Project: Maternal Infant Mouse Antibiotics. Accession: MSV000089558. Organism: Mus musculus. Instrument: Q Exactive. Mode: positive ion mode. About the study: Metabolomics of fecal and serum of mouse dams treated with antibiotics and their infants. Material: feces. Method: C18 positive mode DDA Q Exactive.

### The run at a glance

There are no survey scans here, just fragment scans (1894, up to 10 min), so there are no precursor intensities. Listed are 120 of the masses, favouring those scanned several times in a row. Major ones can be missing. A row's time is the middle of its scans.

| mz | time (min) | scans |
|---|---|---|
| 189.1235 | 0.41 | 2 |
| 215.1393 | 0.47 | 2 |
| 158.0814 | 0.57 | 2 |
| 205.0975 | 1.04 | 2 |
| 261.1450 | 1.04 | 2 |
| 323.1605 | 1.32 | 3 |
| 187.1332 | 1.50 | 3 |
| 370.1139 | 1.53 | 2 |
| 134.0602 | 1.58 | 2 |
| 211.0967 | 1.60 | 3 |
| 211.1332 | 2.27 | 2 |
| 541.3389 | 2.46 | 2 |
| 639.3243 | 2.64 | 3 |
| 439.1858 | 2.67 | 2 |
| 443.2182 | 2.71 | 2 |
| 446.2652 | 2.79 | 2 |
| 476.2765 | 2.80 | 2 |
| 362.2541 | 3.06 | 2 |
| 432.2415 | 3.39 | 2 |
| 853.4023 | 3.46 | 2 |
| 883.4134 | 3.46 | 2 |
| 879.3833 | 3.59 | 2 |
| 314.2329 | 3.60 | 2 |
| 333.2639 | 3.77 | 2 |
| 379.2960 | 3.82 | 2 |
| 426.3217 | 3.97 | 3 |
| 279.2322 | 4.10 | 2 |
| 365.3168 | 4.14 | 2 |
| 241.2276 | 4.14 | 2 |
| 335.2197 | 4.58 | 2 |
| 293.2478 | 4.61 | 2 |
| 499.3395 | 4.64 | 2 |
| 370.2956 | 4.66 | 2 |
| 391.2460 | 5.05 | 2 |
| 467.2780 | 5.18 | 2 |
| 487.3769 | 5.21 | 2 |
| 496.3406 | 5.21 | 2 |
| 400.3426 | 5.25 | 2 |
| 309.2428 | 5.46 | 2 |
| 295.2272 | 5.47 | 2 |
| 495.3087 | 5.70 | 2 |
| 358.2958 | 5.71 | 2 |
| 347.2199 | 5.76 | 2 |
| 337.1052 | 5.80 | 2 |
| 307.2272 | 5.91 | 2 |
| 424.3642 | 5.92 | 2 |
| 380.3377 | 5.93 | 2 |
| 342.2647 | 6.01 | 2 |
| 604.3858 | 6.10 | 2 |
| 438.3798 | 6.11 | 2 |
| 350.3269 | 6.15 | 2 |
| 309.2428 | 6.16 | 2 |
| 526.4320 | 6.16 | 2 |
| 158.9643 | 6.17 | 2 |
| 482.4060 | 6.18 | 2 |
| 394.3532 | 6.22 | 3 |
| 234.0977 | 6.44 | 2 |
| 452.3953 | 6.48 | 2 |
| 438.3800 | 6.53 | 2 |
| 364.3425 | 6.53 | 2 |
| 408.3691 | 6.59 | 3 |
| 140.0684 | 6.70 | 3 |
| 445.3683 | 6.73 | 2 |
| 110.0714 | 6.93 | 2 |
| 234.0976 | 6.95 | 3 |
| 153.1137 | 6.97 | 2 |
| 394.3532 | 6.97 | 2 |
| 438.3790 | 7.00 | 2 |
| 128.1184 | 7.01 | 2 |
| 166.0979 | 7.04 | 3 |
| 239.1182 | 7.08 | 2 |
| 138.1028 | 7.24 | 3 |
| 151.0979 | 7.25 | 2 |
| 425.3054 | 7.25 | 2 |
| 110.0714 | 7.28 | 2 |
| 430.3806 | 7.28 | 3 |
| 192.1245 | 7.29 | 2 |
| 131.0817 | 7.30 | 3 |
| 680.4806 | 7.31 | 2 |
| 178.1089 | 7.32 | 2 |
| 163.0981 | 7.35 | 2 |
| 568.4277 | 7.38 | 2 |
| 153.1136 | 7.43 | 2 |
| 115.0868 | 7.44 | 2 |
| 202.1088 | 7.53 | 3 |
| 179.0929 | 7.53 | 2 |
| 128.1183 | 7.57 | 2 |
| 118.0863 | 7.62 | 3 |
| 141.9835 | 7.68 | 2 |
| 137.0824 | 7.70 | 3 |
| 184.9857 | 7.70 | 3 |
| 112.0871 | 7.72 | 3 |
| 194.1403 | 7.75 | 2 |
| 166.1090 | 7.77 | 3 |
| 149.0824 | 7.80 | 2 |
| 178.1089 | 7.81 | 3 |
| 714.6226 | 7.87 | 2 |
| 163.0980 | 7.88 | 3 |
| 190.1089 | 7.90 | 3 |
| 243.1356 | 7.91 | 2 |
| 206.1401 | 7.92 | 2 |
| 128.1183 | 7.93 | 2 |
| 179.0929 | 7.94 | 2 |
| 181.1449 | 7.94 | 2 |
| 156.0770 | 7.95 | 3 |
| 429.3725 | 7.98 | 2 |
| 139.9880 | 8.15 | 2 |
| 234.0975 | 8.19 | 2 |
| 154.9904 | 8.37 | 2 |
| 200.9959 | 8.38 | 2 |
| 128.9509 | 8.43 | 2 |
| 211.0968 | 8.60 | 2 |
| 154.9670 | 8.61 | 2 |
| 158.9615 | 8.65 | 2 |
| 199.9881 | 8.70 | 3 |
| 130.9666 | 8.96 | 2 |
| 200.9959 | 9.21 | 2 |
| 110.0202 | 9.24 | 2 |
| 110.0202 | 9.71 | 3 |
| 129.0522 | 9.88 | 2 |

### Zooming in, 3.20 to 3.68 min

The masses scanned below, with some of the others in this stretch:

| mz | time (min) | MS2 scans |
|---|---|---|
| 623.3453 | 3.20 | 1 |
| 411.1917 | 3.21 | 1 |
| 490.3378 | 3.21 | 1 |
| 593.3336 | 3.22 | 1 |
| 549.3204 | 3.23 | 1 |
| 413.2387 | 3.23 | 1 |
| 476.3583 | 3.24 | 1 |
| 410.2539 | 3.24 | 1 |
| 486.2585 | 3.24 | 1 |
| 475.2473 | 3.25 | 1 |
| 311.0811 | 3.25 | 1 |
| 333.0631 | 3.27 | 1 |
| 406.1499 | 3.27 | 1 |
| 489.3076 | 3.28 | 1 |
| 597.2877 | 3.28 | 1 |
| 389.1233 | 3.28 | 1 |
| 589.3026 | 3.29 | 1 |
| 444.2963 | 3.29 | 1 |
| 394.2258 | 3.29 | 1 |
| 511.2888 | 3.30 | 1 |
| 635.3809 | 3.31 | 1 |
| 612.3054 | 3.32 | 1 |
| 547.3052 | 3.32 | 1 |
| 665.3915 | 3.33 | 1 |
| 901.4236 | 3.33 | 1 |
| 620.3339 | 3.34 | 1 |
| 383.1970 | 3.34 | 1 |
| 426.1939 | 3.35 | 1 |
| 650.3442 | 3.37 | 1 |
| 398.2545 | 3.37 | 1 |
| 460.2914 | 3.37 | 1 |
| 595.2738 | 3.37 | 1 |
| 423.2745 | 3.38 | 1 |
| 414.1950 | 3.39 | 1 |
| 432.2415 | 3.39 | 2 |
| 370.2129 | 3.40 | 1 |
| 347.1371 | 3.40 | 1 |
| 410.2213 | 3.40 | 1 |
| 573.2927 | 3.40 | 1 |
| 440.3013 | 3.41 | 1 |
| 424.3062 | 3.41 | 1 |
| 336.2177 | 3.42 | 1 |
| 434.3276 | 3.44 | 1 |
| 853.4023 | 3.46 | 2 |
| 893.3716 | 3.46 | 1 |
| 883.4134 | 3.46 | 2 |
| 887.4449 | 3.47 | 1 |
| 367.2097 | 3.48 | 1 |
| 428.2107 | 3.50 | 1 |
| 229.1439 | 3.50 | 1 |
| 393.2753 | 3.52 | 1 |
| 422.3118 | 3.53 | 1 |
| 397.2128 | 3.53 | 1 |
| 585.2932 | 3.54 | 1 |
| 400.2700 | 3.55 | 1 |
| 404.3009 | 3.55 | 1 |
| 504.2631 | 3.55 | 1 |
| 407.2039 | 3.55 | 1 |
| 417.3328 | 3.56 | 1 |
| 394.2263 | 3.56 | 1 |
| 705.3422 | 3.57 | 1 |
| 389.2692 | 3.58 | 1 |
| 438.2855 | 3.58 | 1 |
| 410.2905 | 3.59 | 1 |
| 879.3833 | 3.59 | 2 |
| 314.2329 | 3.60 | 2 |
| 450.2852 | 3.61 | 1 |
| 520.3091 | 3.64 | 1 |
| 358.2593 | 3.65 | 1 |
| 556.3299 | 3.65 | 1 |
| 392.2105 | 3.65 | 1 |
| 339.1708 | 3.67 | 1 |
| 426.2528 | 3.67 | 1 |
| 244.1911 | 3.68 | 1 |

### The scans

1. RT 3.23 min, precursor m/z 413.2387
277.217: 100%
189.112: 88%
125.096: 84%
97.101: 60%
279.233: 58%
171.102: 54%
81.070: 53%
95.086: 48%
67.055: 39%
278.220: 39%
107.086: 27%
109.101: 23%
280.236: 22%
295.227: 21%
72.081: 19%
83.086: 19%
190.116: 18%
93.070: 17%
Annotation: Small ions: 171.102 C9H15O3+, 125.096 C8H13O+, 97.101 C7H13+, 95.086 C7H11+, 81.070 C6H9+. No confident formula. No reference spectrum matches.

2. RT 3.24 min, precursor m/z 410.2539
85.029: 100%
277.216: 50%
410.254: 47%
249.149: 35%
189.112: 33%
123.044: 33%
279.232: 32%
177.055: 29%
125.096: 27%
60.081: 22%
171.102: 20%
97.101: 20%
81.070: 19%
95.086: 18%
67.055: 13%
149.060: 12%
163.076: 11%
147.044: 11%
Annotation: [M+H]+ of CAR 15:4;O2, C22H35NO6 (rule-based lipid annotation). The places of the oxygens and of any double bond are not determined.

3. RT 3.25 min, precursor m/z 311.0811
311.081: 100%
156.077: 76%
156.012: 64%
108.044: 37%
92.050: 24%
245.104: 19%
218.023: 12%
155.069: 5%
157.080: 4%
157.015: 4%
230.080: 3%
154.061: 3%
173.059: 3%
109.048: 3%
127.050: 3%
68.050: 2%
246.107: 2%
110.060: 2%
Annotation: [M+H]+ of Sulfadimethoxine (C12H14N4O4S); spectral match. c1(OC)nc(NS(=O)(=O)c2ccc(N)cc2)cc(OC)n1 The spectrum does not separate it from Sulfadoxine (COc1ncnc(NS(=O)(=O)c2ccc(N)cc2)c1OC).

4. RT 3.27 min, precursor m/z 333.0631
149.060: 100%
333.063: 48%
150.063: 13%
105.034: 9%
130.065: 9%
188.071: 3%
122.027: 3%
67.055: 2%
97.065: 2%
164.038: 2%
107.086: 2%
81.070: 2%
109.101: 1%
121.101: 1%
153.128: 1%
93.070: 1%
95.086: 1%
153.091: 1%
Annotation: Elutes with scan 3, and the two masses fit one molecule, C12H14N4O4S, as [M+H]+ there and [M+Na]+ here. [M+Na]+ of C12H14N4O4S, probably Sulfadimethoxine, COc1cc(NS(=O)(=O)c2ccc(N)cc2)nc(OC)n1. This ion alone may not settle the call. (p = 0.74)

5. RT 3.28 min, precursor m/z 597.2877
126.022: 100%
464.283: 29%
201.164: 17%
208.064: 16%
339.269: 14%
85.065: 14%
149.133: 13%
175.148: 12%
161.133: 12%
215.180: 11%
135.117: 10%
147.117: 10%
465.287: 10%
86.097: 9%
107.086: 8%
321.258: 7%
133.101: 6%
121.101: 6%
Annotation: [M+NH4]+ of C26H45NO9S2; probably Taurochenodeoxycholic acid 3-sulfate, CC(CCC(=O)NCCS(=O)(=O)O)C1CCC2C3C(O)CC4CC(OS(=O)(=O)O)CCC4(C)C3CCC12C or a near isomer. (p = 0.75). Likely class: Steroids and steroid derivatives.
Ranked candidates for C26H45NO9S2 [M+NH4]+:
Taurochenodeoxycholic acid 3-sulfate, CC(CCC(=O)NCCS(=O)(=O)O)C1CCC2C3C(O)CC4CC(OS(=O)(=O)O)CCC4(C)C3CCC12C: 0.37
Taurochenodeoxycholic acid 7-sulfate, CC(CCC(=O)NCCS(=O)(=O)O)C1CCC2C3C(OS(=O)(=O)O)CC4CC(O)CCC4(C)C3CCC12C: 0.13
taurodeoxycholic acid 3-sulfate, CC(CCC(=O)NCCS(=O)(=O)O)C1CCC2C3CCC4CC(OS(=O)(=O)O)CCC4(C)C3CC(O)C12C: 0.05
none of these: 0.45

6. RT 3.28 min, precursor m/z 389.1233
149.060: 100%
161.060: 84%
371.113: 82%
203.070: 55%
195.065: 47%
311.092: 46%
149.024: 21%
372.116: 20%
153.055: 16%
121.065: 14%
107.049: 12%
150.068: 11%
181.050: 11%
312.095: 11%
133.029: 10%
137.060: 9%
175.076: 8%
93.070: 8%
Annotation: Ion formula C20H21O8+; adduct and structure open. (p = 0.97)

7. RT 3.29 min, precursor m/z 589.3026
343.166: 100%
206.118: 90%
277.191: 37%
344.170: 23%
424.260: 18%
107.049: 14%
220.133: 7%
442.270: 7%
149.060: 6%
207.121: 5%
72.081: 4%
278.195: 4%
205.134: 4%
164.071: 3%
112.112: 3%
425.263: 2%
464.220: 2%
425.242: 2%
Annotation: Best ion formula, uncertain: C33H41N4O6+. A better scan would help confirm this. (p = 0.72).
Ranked candidates for C33H40N4O6 [M+H]+:
C=CC1=C(C)C(CC2=NC(=Cc3[nH]c(CC4NC(=O)C(C)=C4CC)c(C)c3CCC(=O)O)C(CCC(=O)O)=C2C)NC1=O: 0.31
C=CC1=C(C)C(=O)NC1CC1=NC(=Cc2[nH]c(CC3NC(=O)C(CC)=C3C)c(C)c2CCC(=O)O)C(CCC(=O)O)=C1C: 0.04
none of these: 0.65

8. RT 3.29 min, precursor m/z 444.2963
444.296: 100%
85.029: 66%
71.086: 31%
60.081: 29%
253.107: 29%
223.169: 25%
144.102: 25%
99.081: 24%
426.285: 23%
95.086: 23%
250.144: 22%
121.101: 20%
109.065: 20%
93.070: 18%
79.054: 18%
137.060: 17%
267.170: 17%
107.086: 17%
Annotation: Losses from the precursor: H2O to 426.285. Assigned product ions: 85.029 C4H5O2+, 71.086 C5H11+, 60.081 C3H10N+. A weak lead: CAR 16:2;O3, C23H41NO7, [M+H]+. (p = 0.51)

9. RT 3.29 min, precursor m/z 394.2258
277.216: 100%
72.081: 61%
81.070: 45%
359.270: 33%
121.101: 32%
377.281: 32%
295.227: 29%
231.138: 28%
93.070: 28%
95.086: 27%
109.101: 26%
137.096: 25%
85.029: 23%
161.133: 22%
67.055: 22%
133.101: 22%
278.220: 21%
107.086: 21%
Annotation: Ion formula C18H36NO6S+; adduct and structure open. A better scan would help confirm this. (p = 0.95)

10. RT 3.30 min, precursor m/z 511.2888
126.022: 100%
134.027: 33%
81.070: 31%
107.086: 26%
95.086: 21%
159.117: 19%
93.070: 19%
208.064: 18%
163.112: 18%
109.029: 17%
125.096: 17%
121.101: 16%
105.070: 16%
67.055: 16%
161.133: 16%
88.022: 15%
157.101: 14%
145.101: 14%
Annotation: Best ion formula, uncertain: C26H40N4NaO5+. The call may need more than this one scan. (p = 0.51)

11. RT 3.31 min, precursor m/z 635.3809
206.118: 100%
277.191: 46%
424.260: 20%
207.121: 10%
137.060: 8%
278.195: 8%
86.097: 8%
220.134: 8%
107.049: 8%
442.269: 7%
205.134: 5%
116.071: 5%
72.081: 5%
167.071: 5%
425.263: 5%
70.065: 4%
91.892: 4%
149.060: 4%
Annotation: Small ions: 137.060 C8H9O2+, 116.071 C5H10NO2+, 107.049 C7H7O+, 86.097 C5H12N+. Ranked ion formulas (unconfirmed): C36H51N4O6+ 0.10. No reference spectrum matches.

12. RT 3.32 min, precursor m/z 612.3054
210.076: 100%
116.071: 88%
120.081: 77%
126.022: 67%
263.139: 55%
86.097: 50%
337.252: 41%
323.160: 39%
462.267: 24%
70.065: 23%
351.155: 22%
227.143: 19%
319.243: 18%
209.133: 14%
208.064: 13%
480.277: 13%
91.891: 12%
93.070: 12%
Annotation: Small ions: 120.081 C8H10N+, 116.071 C5H10NO2+, 93.070 C7H9+, 86.097 C5H12N+, 70.065 C4H8N+. Commonly read as 120.081 (phenylalanine immonium), 86.097 (leucine or isoleucine immonium), 70.065 (proline immonium), though other structures fit. No confident formula. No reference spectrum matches.

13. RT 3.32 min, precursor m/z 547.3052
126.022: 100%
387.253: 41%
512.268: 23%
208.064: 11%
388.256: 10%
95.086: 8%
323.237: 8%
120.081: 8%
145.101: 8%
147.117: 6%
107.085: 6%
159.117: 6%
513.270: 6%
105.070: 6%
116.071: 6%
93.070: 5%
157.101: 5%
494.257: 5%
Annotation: Losses from the precursor: H2O + NH3 to 512.268. Likely formula C26H43NO8S ([M+NH4]+, ion C26H47N2O8S+). A better scan would help confirm this. (p = 0.79)

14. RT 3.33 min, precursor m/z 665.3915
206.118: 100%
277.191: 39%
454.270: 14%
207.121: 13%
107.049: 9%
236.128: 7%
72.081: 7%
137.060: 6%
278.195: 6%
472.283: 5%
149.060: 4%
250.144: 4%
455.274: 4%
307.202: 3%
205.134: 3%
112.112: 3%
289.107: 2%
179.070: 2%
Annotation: Small ions: 137.060 C8H9O2+, 107.049 C7H7O+, 72.081 C4H10N+. No confident formula. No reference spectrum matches.

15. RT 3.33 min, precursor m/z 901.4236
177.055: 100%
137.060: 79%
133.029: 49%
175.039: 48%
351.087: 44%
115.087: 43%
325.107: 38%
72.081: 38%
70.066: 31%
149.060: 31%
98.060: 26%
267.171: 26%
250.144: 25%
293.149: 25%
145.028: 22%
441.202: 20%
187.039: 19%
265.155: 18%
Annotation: Small ions: 115.087 C5H11N2O+, 98.060 C5H8NO+, 72.081 C4H10N+, 70.066 C4H8N+. Commonly read as 70.066 (proline immonium), though other structures fit. No confident formula. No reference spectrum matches.

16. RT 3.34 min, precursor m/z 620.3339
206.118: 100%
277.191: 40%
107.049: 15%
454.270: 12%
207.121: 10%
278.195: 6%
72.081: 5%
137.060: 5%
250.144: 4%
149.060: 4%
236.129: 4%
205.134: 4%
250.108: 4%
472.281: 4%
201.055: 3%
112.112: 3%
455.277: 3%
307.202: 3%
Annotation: Best ion formula, uncertain: C35H46N3O7+. A better scan would help confirm this. (p = 0.71)

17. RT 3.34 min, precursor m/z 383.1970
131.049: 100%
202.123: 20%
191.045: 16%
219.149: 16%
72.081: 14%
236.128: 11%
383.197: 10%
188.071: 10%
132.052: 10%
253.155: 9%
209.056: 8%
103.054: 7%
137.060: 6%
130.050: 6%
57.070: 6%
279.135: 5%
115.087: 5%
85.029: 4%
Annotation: Likely formula C22H26N2O4 ([M+H]+, ion C22H27N2O4+). (p = 0.92). Likely class: Cinnamic acids and derivatives.
Ranked candidates for C22H26N2O4 [M+H]+:
O=C(C=Cc1ccccc1)NCCCCNC(=O)CCc1ccc(O)c(O)c1 (in silico): 0.19
none of these: 0.81

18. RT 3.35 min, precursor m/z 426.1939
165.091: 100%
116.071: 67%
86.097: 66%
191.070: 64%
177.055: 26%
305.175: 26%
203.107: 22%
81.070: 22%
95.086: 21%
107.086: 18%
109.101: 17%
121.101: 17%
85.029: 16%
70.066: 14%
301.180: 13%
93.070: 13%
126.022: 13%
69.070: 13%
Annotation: Likely formula C21H31NO6S ([M+H]+, ion C21H32NO6S+). A better scan would help confirm this. (p = 0.75)

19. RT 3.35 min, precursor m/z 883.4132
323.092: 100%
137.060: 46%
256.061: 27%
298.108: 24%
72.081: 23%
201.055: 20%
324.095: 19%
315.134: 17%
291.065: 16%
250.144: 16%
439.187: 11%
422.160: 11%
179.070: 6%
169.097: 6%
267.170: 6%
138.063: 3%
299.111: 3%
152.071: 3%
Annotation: Small ions: 169.097 C8H13N2O2+, 137.060 C8H9O2+, 72.081 C4H10N+. No confident formula. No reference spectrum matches.

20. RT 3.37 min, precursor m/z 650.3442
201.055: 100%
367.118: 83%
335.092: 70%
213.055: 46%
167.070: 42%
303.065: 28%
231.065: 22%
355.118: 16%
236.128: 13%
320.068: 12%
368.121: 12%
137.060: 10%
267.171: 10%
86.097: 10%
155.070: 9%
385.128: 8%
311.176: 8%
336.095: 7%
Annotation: Small ions: 155.070 C8H11O3+, 86.097 C5H12N+. Ranked ion formulas (unconfirmed): C36H48N3O8+ 0.22. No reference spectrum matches.

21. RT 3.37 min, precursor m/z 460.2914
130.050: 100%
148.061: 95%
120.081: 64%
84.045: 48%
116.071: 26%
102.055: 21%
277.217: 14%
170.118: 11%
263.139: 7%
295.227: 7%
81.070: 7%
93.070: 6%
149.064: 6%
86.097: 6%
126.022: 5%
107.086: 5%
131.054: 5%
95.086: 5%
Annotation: Best ion formula, uncertain: C23H42NO8+. (p = 0.54)

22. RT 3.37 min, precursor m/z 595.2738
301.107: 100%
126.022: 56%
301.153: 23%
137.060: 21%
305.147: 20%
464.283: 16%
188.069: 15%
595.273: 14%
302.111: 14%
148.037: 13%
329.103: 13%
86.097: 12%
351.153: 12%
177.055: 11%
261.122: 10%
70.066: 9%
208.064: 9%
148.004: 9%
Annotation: Likely formula C29H40N4O8 ([M+Na]+, ion C29H40N4NaO8+). (p = 0.72)

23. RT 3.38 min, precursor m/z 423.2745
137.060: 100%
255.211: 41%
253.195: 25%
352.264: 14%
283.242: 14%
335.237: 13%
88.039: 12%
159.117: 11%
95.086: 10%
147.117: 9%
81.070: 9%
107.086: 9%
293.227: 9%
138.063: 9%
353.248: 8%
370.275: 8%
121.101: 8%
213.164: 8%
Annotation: Likely formula C24H38O6 ([M+H]+, ion C24H39O6+). (p = 0.73) Likely class: Steroids and steroid derivatives. A better scan would help confirm this.

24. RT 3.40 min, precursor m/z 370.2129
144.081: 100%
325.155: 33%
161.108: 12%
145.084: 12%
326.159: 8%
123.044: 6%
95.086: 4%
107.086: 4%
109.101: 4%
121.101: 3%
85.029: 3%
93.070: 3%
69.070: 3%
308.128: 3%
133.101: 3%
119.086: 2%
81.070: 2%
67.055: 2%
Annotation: Losses from the precursor: C2H7N to 325.155. Assigned ions: 325.155 C19H21N2O3+, 144.081 C10H10N+. Best ion formula, uncertain: C21H28N3O3+. (p = 0.65)

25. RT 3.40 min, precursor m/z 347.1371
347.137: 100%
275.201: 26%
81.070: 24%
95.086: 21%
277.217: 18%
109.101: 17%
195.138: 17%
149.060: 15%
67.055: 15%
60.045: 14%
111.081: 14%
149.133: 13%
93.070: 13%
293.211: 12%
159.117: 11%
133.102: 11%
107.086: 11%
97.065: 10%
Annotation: Likely formula C19H20N2O3 ([M+Na]+, ion C19H20N2NaO3+). (p = 0.88) Likely class: Indoles and derivatives. This ion alone may not settle the call.

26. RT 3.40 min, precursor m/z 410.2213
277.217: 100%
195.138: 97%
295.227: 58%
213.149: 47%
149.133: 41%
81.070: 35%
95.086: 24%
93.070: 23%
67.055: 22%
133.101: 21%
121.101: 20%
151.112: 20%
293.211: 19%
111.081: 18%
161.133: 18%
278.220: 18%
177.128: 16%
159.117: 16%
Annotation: Best ion formula, uncertain: C18H36NO7S+. A better scan would help confirm this. (p = 0.81)

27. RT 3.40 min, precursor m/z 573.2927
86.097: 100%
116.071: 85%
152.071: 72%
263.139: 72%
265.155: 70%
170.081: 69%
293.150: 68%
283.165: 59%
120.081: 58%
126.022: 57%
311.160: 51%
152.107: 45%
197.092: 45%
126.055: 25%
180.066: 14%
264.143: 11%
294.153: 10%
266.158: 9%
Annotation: Elutes with scan 22, and the two masses fit one molecule, C29H40N4O8, as [M+Na]+ there and [M+H]+ here. The ion is then C29H41N4O8+.

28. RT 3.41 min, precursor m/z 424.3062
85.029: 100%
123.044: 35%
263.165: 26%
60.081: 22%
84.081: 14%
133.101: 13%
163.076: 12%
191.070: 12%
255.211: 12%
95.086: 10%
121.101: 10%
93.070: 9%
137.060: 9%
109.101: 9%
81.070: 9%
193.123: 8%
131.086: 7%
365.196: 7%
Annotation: [M+H]+ of CAR 17:3;O, C24H41NO5 (rule-based lipid annotation).

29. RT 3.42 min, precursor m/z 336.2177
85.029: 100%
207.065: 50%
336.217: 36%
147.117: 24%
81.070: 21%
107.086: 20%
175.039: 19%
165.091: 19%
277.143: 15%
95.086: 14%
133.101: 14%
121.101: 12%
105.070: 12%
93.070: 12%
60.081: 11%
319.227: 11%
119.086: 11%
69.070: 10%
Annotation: Losses from the precursor: C3H9N to 277.143. Best ion formula, uncertain: C19H30NO4+. (p = 0.60)

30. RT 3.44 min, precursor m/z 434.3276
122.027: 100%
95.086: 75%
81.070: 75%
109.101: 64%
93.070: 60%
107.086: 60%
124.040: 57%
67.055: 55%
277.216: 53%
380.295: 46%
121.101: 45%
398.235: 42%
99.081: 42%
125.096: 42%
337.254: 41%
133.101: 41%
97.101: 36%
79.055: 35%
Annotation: Losses from the precursor: 3 H2O to 380.295. Best ion formula, uncertain: C26H44NO4+. (p = 0.84)

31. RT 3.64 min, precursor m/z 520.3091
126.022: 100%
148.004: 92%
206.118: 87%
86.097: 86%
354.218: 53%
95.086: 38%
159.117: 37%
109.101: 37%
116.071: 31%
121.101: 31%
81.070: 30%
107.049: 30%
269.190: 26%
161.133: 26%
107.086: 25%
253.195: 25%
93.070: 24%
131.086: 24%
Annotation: Best ion formula, uncertain: C27H47NNaO5S+. This ion alone may not settle the call. (p = 0.67)

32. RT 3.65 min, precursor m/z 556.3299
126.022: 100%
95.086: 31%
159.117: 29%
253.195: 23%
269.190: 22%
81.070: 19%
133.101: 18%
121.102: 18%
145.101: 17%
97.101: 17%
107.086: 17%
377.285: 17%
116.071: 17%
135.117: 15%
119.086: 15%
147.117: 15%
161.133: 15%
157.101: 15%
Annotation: Assigned product ions: 269.190 C19H25O+, 159.117 C12H15+, 133.101 C10H13+, 126.022 C2H8NO3S+, 95.086 C7H11+, 81.070 C6H9+. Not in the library, but it fragments like a known compound (CC(CCC(=O)NCCS(=O)(=O)O)C1CCC2C3CCC4CC(O)CCC4(C)C3CC(=O)C12C) offset by +58.0419 = +C3H6O. 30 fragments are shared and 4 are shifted. Formula C29H49NO7S, [M+H]+. The scaffold is a hypothesis.

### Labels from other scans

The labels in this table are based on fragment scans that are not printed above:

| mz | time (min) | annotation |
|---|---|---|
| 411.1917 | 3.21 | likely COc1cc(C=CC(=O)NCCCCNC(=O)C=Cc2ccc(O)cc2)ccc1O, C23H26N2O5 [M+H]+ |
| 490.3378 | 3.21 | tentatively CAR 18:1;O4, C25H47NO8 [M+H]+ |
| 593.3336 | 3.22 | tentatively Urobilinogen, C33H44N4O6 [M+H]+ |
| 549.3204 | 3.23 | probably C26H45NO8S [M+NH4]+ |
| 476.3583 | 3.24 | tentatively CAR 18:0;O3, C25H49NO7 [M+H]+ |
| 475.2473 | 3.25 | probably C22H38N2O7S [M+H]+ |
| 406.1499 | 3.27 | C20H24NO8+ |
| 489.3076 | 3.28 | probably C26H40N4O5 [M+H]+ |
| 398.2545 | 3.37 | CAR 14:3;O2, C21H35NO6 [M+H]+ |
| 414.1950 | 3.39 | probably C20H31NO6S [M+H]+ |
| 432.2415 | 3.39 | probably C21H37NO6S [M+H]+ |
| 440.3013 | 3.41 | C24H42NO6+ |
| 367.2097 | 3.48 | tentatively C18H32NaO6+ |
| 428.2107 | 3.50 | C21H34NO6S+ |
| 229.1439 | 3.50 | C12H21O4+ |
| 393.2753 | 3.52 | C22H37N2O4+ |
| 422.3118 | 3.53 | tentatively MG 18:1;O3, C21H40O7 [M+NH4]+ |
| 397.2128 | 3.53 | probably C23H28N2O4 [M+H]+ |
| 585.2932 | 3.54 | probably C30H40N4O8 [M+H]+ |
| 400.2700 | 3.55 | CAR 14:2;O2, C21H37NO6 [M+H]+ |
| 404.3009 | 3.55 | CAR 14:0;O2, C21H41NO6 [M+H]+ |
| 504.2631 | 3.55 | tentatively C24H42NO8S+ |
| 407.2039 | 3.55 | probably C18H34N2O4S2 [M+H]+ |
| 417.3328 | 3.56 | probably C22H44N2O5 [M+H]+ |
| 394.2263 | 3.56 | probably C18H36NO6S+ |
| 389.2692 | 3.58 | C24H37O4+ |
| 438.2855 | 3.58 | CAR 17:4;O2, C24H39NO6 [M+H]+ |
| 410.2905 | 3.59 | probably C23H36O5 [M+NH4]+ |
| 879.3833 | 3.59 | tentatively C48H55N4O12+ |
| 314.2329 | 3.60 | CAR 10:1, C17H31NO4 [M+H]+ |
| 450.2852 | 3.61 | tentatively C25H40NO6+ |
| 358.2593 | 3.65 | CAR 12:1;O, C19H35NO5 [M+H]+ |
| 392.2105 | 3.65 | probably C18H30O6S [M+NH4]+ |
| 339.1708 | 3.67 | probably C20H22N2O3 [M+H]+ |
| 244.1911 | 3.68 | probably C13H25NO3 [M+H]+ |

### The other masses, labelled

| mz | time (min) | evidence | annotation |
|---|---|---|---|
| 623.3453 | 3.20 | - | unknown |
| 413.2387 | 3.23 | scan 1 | unknown |
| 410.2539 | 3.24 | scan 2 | CAR 15:4;O2, C22H35NO6 [M+H]+ |
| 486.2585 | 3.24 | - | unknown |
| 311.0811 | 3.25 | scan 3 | putatively Sulfadimethoxine or an isomer, C12H14N4O4S [M+H]+, often an added standard |
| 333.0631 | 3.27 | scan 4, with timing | probably [M+Na]+ of the molecule that gives 311.0811 (putatively Sulfadimethoxine or an isomer), often an added standard |
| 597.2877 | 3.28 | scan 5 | likely Taurochenodeoxycholic acid 3-sulfate or an isomer, C26H45NO9S2 [M+NH4]+ |
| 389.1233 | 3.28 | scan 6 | C20H21O8+ |
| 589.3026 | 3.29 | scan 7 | tentatively C33H41N4O6+ |
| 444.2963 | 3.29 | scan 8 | tentatively CAR 16:2;O3, C23H41NO7 [M+H]+ |
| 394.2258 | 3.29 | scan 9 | probably C18H36NO6S+ |
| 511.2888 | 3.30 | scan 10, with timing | probably [M+Na]+ of the molecule that gives 489.3076 (C26H40N4O5) |
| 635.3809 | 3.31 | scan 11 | unknown |
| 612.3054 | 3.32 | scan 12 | unknown |
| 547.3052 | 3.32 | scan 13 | probably C26H43NO8S [M+NH4]+ |
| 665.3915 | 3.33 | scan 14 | unknown |
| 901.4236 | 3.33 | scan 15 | unknown |
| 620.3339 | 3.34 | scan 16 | tentatively C35H46N3O7+ |
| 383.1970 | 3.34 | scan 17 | probably C22H26N2O4 [M+H]+ |
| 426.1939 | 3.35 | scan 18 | probably C21H31NO6S [M+H]+ |
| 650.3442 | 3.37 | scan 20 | unknown |
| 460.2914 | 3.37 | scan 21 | tentatively C23H42NO8+ |
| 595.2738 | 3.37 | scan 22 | probably C29H40N4O8 [M+Na]+ |
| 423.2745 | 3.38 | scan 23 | probably C24H38O6 [M+H]+ |
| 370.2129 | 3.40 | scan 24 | tentatively C21H28N3O3+ |
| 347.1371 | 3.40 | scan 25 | probably C19H20N2O3 [M+Na]+ |
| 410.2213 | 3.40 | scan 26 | tentatively C18H36NO7S+ |
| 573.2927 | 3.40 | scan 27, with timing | probably [M+H]+ of the molecule that gives 595.2738 (C29H40N4O8) |
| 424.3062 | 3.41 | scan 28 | CAR 17:3;O, C24H41NO5 [M+H]+ |
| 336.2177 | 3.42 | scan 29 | tentatively C19H30NO4+ |
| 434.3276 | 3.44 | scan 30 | tentatively C26H44NO4+ |
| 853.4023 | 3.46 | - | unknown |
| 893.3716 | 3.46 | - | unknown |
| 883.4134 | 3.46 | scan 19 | unknown |
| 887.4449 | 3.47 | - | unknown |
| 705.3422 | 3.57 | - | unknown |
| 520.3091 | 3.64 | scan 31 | tentatively C27H47NNaO5S+ |
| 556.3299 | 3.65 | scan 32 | probably C29H49NO7S [M+H]+ |
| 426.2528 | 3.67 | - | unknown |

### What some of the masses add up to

- At 3.25 min, 2 masses probably come from one molecule, putatively Sulfadimethoxine or an isomer (C12H14N4O4S), often an added standard: 311.0811 [M+H]+ and 333.0631 [M+Na]+.
- At 3.28 min, 2 masses probably come from one molecule, C26H40N4O5: 489.3076 [M+H]+ and 511.2888 [M+Na]+.
- At 3.37 min, 2 masses probably come from one molecule, C29H40N4O8: 595.2738 [M+Na]+ and 573.2927 [M+H]+.